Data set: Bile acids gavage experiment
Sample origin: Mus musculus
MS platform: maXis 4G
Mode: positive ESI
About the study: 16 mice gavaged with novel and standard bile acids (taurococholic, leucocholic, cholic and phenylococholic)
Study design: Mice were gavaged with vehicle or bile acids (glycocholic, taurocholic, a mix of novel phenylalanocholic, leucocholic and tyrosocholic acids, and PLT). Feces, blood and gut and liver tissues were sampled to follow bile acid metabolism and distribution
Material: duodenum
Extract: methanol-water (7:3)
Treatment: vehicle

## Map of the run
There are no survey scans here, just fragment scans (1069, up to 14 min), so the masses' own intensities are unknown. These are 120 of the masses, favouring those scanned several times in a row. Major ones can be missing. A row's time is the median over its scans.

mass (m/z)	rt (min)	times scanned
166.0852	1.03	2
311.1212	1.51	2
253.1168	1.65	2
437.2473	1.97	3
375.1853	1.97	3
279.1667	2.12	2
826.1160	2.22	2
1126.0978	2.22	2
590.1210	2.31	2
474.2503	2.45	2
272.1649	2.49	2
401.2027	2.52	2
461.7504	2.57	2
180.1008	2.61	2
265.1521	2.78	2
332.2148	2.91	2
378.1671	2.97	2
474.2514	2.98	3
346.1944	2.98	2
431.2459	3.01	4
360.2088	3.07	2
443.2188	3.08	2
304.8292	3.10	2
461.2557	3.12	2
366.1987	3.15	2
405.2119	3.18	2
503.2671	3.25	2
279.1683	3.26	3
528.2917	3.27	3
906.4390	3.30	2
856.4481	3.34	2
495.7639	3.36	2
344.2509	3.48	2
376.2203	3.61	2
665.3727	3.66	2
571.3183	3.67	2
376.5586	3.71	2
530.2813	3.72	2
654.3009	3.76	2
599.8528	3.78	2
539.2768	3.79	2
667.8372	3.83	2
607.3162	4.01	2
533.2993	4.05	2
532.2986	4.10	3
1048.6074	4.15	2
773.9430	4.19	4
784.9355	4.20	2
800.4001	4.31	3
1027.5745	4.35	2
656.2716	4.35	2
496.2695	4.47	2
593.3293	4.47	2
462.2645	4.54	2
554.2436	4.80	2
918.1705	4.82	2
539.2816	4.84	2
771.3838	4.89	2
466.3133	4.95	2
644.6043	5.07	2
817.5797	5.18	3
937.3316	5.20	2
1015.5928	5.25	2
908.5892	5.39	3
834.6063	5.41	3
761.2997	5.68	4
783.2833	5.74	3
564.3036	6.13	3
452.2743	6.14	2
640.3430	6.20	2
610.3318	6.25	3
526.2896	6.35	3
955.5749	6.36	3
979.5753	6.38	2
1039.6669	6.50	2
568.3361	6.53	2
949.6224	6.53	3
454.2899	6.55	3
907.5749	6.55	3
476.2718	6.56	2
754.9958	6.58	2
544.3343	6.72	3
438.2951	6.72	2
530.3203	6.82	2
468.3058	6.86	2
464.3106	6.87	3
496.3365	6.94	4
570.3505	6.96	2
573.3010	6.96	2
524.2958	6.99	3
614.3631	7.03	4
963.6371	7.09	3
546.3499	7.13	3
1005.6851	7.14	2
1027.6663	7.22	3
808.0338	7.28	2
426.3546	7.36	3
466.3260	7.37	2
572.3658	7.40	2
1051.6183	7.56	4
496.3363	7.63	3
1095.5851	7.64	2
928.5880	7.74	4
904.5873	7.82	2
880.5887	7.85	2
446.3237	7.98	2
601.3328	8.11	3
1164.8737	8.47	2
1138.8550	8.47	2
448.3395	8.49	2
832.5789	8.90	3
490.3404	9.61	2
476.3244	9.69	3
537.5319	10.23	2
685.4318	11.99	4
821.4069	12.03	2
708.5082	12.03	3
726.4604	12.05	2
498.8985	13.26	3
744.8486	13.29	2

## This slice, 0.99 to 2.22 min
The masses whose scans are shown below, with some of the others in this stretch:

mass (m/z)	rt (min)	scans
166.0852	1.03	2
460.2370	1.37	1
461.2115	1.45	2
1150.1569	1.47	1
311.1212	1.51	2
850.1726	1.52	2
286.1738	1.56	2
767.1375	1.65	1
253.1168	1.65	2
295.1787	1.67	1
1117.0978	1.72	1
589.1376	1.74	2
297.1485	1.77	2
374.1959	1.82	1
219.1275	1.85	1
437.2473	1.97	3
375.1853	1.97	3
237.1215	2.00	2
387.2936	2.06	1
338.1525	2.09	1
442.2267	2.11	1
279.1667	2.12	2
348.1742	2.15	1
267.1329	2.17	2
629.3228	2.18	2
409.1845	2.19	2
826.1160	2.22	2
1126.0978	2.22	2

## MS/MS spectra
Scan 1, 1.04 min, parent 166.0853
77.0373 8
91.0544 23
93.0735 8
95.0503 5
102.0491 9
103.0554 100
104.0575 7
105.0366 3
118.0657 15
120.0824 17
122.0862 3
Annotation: Tentative composition C9H12NO2+. A better scan would help confirm this.

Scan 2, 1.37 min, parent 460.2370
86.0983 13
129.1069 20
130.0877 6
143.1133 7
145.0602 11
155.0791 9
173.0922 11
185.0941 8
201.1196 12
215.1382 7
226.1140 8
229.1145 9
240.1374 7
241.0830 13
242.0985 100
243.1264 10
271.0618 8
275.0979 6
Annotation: Tentative composition C19H34N5O8+. This spectrum alone may not be enough to confirm it. Confidence 0.57.
Annotated peaks:
- m/z 275.0979 C9H15N4O6+
- m/z 242.0985 C6H16N3O7+
- m/z 241.0830 C10H13N2O5+
- m/z 240.1374 C16H18NO+
- m/z 229.1145 C5H17N4O6+
- m/z 226.1140 C5H16N5O5+
- m/z 215.1382 C10H19N2O3+
- m/z 173.0922 C7H13N2O3+
- m/z 145.0602 C5H9N2O3+

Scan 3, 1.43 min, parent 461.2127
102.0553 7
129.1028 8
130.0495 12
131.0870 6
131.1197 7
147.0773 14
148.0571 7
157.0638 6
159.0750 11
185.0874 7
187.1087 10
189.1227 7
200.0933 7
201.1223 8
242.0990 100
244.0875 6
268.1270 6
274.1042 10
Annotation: Fragments with one fitting formula: 130.0495 C5H8NO3+, 102.0553 C4H8NO2+.

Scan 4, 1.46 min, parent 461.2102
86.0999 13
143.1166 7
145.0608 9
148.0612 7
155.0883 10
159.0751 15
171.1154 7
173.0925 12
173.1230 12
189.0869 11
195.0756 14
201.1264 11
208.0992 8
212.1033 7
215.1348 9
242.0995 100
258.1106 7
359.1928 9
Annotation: Candidate ion formulas, none certain: C19H30N6NaO6+, score 0.27. Fragments with one fitting formula: 145.0608 C5H9N2O3+.

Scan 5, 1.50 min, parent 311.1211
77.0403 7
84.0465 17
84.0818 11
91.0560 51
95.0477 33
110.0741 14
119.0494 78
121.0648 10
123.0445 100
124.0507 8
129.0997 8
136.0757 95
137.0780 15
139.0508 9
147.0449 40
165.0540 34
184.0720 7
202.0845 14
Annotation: Tentatively Glutamyltyrosine, NC(CCC(=O)NC(Cc1ccc(O)cc1)C(=O)O)C(=O)O or a related isomer (C14H18N2O6, [M+H]+). A better scan would help confirm this. Confidence 0.55.
Annotated peaks:
- m/z 165.0540 C9H9O3+
- m/z 147.0449 C9H7O2+
- m/z 139.0508 C6H7N2O2+
- m/z 136.0757 C8H10NO+
- m/z 123.0445 C7H7O2+
- m/z 121.0648 C8H9O+
- m/z 119.0494 C8H7O+
Ranked candidates for C14H18N2O6 [M+H]+:
- 0.30 Glutamyltyrosine, NC(CCC(=O)NC(Cc1ccc(O)cc1)C(=O)O)C(=O)O
- 0.11 tyrosylglutamic acid, NC(Cc1ccc(O)cc1)C(=O)NC(CCC(=O)O)C(=O)O
- 0.06 alpha-Glutamyl-Tyrosine, NC(CCC(=O)O)C(=O)NC(Cc1ccc(O)cc1)C(=O)O
- 0.53 something else

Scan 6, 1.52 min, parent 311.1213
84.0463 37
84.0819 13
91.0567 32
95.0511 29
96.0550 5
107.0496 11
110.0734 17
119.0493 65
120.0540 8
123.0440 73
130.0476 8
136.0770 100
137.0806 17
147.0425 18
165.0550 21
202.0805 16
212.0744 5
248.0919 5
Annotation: The ion is C14H19N2O6+. A better scan would help confirm this.

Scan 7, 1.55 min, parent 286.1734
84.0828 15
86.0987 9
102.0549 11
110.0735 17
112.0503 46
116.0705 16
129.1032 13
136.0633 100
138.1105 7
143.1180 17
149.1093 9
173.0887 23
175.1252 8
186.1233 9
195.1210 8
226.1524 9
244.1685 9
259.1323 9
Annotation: Fragments with one fitting formula: 143.1180 C7H15N2O+, 116.0705 C5H10NO2+, 102.0549 C4H8NO2+.

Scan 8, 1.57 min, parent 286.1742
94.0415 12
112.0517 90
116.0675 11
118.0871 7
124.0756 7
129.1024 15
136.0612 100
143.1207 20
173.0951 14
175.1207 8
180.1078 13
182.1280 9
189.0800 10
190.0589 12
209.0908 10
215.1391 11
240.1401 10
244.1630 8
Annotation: Fragments with one fitting formula: 124.0756 C7H10NO+.

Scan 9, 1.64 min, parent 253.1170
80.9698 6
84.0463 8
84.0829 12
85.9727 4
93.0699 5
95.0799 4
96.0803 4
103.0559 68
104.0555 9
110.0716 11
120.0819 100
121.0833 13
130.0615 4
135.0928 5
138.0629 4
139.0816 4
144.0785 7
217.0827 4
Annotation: Tentative composition C12H17N2O4+.

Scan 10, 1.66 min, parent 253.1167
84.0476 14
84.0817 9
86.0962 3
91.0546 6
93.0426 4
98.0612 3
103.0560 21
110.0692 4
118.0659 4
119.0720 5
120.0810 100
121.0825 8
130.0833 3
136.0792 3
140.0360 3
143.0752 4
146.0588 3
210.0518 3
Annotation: Likely H-Phe-Ser-OH, NC(Cc1ccccc1)C(=O)NC(CO)C(=O)O or a close isomer (C12H16N2O4, [M+H]+). Confidence 0.70. Likely class: Carboxylic acids and derivatives.
Annotated peaks:
- m/z 120.0810 C8H10N+
- m/z 118.0659 C8H8N+
- m/z 91.0546 C7H7+
- m/z 84.0817 C5H10N+

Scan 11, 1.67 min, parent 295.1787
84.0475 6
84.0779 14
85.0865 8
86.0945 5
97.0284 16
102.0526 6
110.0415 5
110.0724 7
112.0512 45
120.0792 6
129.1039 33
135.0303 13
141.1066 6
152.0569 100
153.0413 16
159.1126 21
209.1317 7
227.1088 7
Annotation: Tentative composition C19H23N2O+. Much of the strong signal is not assigned to this ion.

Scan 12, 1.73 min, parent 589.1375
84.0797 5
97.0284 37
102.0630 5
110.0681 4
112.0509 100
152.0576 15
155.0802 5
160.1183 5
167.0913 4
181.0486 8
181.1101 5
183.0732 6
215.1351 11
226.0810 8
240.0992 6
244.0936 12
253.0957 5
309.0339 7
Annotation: Tentatively Nc1ccn(C2OC(COP(=O)(O)OC3C(CO)OC(n4cnc5c(=O)[nH]c(N)nc54)C3O)C(O)C2O)c(=O)n1 or a related isomer (C19H25N8O12P, [M+H]+). Confidence 0.50.
Annotated peaks:
- m/z 160.1183 C5H14N5O+
- m/z 112.0509 C4H6N3O+
- m/z 97.0284 C5H5O2+
Ranked candidates for C19H25N8O12P [M+H]+:
- 0.35 Nc1ccn(C2OC(COP(=O)(O)OC3C(CO)OC(n4cnc5c(=O)[nH]c(N)nc54)C3O)C(O)C2O)c(=O)n1
- 0.14 Nc1ccn(C2OC(CO)C(OP(=O)(O)OCC3OC(n4cnc5c(=O)[nH]c(N)nc54)C(O)C3O)C2O)c(=O)n1
- 0.07 Nc1ccn(C2OC(COP(=O)(O)OC3C(O)C(CO)OC3n3cnc4c(=O)[nH]c(N)nc43)C(O)C2O)c(=O)n1
- 0.05 Nc1ccn(C2OC(COP(=O)(O)OCC3OC(n4cnc5c(=O)[nH]c(N)nc54)C(O)C3O)C(O)C2O)c(=O)n1
- 0.04 N=c1ccn(C2OC(CO)C(O)C2OP(=O)(O)OCC2OC(n3cnc4c(O)nc(=N)[nH]c43)C(O)C2O)c(O)n1
- 0.35 something else

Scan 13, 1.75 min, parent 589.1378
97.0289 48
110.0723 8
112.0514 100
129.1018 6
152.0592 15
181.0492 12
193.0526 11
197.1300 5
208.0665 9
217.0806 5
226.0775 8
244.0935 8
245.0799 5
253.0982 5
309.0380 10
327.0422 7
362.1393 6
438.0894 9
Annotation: Tentatively Nc1ccn(C2OC(COP(=O)(O)OCC3OC(n4cnc5c(=O)[nH]c(N)nc54)C(O)C3O)C(O)C2O)c(=O)n1 or a related isomer (C19H25N8O12P, [M+H]+). Confidence 0.50.
Annotated peaks:
- m/z 97.0289 C5H5O2+

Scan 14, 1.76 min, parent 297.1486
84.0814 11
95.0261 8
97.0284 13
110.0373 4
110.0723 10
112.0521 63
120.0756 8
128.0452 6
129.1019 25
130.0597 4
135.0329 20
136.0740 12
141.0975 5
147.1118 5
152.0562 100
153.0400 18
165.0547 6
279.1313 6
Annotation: Fragments with one fitting formula: 97.0284 C5H5O2+, 84.0814 C5H10N+.

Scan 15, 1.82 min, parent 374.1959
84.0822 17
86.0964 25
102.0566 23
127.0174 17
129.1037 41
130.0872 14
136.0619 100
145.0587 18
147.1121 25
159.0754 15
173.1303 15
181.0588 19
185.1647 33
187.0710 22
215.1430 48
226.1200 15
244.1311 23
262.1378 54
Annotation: Fragments with one fitting formula: 147.1121 C6H15N2O2+, 86.0964 C5H12N+. Possible markers: 86.0964 (leucine or isoleucine immonium).

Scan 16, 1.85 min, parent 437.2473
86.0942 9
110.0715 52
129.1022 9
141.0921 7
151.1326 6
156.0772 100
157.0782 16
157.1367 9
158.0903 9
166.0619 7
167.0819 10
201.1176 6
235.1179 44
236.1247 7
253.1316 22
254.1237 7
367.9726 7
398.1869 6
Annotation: Tentative composition C20H33N6O5+. Confidence 0.77.
Annotated peaks:
- m/z 254.1237 C10H16N5O3+
- m/z 253.1316 C13H19NO4+•
- m/z 236.1247 C8H18N3O5+
- m/z 235.1179 C11H15N4O2+
- m/z 167.0819 C8H11N2O2+
- m/z 166.0619 C7H8N3O2+
- m/z 156.0772 C6H10N3O2+
- m/z 110.0715 C5H8N3+

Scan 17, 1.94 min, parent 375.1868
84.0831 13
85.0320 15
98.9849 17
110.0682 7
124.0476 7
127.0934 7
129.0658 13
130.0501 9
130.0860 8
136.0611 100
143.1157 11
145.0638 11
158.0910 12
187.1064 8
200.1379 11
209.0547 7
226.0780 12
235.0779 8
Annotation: Tentative composition C15H27N4O7+. A better scan would help confirm this. Confidence 0.51.
Annotated peaks:
- m/z 136.0611 C4H10NO4+
- m/z 130.0860 C6H12NO2+
- m/z 130.0501 C5H8NO3+
- m/z 129.0658 C5H9N2O2+

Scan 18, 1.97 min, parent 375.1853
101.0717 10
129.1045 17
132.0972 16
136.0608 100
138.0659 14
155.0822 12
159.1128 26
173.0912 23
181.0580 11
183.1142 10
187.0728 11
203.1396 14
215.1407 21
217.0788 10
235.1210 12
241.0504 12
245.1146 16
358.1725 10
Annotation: Ion C15H27N4O7+, likely [M+H]+ of C15H26N4O7; structure open. A better scan would help confirm this. Confidence 0.82.
Annotated peaks:
- m/z 245.1146 C13H15N3O2+•
- m/z 235.1210 C13H17NO3+•
- m/z 215.1407 C13H17N3+•
- m/z 203.1396 C9H19N2O3+
- m/z 173.0912 C7H13N2O3+
- m/z 159.1128 C7H15N2O2+
- m/z 155.0822 C7H11N2O2+
- m/z 136.0608 C4H10NO4+
- m/z 101.0717 C4H9N2O+

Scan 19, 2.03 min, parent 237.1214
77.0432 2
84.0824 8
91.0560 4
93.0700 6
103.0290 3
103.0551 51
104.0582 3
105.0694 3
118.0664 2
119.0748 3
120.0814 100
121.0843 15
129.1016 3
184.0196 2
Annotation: Ion C12H17N2O3+, likely [M+H]+ of C12H16N2O3; structure open. Confidence 0.89. Likely class: Carboxylic acids and derivatives. A better scan would help confirm this.
Annotated peaks:
- m/z 120.0814 C8H10N+
- m/z 103.0551 C8H7+
- m/z 93.0700 C7H9+

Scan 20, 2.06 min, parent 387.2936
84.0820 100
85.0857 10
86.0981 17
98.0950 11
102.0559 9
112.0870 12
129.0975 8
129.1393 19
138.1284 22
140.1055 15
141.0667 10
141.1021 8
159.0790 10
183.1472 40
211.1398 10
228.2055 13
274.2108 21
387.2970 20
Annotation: Tentative composition C19H39N4O4+. A better scan would help confirm this.

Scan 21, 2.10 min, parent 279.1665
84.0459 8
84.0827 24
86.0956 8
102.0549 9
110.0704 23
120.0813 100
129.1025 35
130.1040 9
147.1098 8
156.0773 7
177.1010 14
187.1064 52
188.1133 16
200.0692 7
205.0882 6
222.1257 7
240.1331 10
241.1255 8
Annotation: Fragments with one fitting formula: 102.0549 C4H8NO2+.

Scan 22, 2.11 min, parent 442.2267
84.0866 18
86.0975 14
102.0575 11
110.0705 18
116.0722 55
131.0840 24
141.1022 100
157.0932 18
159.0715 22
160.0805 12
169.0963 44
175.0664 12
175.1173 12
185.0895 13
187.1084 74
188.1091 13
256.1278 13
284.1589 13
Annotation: Tentative composition C19H32N5O7+. Confidence 0.61.
Annotated peaks:
- m/z 187.1084 C8H15N2O3+
- m/z 169.0963 C8H13N2O2+
- m/z 141.1022 C7H13N2O+
- m/z 110.0705 C5H8N3+
Ranked candidates for C19H31N5O7 [M+H]+:
- 0.12 CC(N)C(=O)N1CCCC1C(=O)NC(CO)C(=O)N1CCCC1C(=O)NC(C)C(=O)O (in silico)
- 0.88 something else

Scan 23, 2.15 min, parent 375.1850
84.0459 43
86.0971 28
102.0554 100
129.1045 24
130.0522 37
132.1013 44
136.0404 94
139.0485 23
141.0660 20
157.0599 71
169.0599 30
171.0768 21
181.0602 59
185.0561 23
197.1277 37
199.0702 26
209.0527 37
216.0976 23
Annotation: Ion C15H27N4O7+, likely [M+H]+ of C15H26N4O7; structure open. Confidence 0.94.
Annotated peaks:
- m/z 216.0976 C8H14N3O4+
- m/z 197.1277 C10H17N2O2+
- m/z 185.0561 C7H9N2O4+
- m/z 181.0602 C8H9N2O3+
- m/z 171.0768 C7H11N2O3+
- m/z 169.0599 C7H9N2O3+
- m/z 157.0599 C6H9N2O3+
- m/z 141.0660 C6H9N2O2+
- m/z 132.1013 C6H14NO2+
- m/z 130.0522 C8H6N2+•
- m/z 102.0554 C4H8NO2+
- m/z 86.0971 C5H12N+

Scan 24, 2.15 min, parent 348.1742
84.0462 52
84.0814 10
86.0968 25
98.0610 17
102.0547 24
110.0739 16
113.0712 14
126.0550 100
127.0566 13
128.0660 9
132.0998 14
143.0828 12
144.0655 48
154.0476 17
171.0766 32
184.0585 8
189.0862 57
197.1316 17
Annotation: Ion C14H26N3O7+, likely [M+H]+ of C14H25N3O7; structure open. Confidence 0.94.
Annotated peaks:
- m/z 189.0862 C7H13N2O4+
- m/z 171.0766 C7H11N2O3+
- m/z 144.0655 C6H10NO3+
- m/z 126.0550 C6H8NO2+
- m/z 113.0712 C5H9N2O+
- m/z 102.0547 C4H8NO2+
- m/z 98.0610 C5H8NO+
- m/z 86.0968 C5H12N+
- m/z 84.0814 C5H10N+
Ranked candidates for C14H25N3O7 [M+H]+:
- 0.12 Ser-Glu-Leu, CC(C)CC(NC(=O)C(CCC(=O)O)NC(=O)C(N)CO)C(=O)O
- 0.10 Ser-Glu-Ile, CCC(C)C(NC(=O)C(CCC(=O)O)NC(=O)C(N)CO)C(=O)O
- 0.78 something else

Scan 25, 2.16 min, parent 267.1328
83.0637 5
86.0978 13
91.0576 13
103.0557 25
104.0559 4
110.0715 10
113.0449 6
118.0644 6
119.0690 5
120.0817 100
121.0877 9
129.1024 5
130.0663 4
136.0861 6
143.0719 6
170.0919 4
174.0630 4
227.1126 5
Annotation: Tentative composition C13H19N2O4+. Confidence 0.52. Likely class: Carboxylic acids and derivatives.
Annotated peaks:
- m/z 120.0817 C8H10N+
- m/z 118.0644 C8H8N+

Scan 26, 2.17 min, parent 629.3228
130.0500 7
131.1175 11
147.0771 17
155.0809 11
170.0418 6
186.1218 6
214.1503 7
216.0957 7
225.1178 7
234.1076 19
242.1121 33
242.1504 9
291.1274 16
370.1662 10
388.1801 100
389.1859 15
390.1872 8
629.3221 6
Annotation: Ion C26H45N8O10+, likely [M+H]+ of C26H44N8O10; structure open. Confidence 0.74.
Annotated peaks:
- m/z 629.3221 C26H45N8O10+ precursor
- m/z 370.1662 C10H24N7O8+
- m/z 291.1274 C8H17N7O5+•
- m/z 242.1504 C11H20N3O3+
- m/z 242.1121 C8H14N6O3+•
- m/z 234.1076 C8H16N3O5+
- m/z 155.0809 C7H11N2O2+
- m/z 147.0771 C5H11N2O3+
- m/z 131.1175 C6H15N2O+
- m/z 130.0500 C5H8NO3+

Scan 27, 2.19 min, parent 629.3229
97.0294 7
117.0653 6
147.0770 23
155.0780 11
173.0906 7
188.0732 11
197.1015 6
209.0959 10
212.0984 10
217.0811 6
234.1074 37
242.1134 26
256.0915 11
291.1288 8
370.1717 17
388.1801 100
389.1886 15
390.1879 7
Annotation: Ion C26H45N8O10+, likely [M+H]+ of C26H44N8O10; structure open. Confidence 0.72.
Annotated peaks:
- m/z 242.1134 C10H16N3O4+
- m/z 217.0811 C8H13N2O5+
- m/z 209.0959 C15H13O+
- m/z 197.1015 C7H17O6+
- m/z 147.0770 C5H11N2O3+
- m/z 117.0653 C4H9N2O2+

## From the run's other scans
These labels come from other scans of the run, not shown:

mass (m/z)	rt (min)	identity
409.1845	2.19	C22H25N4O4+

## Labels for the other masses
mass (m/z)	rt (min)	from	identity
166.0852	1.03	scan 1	tentatively C9H12NO2+
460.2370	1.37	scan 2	tentatively C19H34N5O8+
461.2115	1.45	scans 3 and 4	unassigned
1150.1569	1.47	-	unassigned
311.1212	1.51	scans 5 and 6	tentatively Glutamyltyrosine or an isomer, C14H18N2O6 [M+H]+
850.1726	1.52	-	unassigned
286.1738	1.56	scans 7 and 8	unassigned
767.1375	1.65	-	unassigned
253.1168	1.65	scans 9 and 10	likely H-Phe-Ser-OH or an isomer, C12H16N2O4 [M+H]+
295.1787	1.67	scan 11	tentatively C19H23N2O+ (the spectrum may be mixed)
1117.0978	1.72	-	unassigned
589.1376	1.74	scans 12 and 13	tentatively Nc1ccn(C2OC(COP(=O)(O)OC3C(CO)OC(n4cnc5c(=O)[nH]c(N)nc54)C3O)C(O)C2O)c(=O)n1 or an isomer, C19H25N8O12P [M+H]+
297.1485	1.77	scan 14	unassigned
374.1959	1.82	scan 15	unassigned
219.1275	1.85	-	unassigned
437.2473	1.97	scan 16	tentatively C20H33N6O5+
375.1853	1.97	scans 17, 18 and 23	probably C15H26N4O7 [M+H]+
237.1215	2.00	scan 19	probably C12H16N2O3 [M+H]+
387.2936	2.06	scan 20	tentatively C19H39N4O4+
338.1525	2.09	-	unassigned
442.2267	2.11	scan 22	tentatively C19H32N5O7+
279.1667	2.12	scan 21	unassigned
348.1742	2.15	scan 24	probably C14H25N3O7 [M+H]+
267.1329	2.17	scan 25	tentatively C13H19N2O4+
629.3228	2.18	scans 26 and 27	probably C26H44N8O10 [M+H]+
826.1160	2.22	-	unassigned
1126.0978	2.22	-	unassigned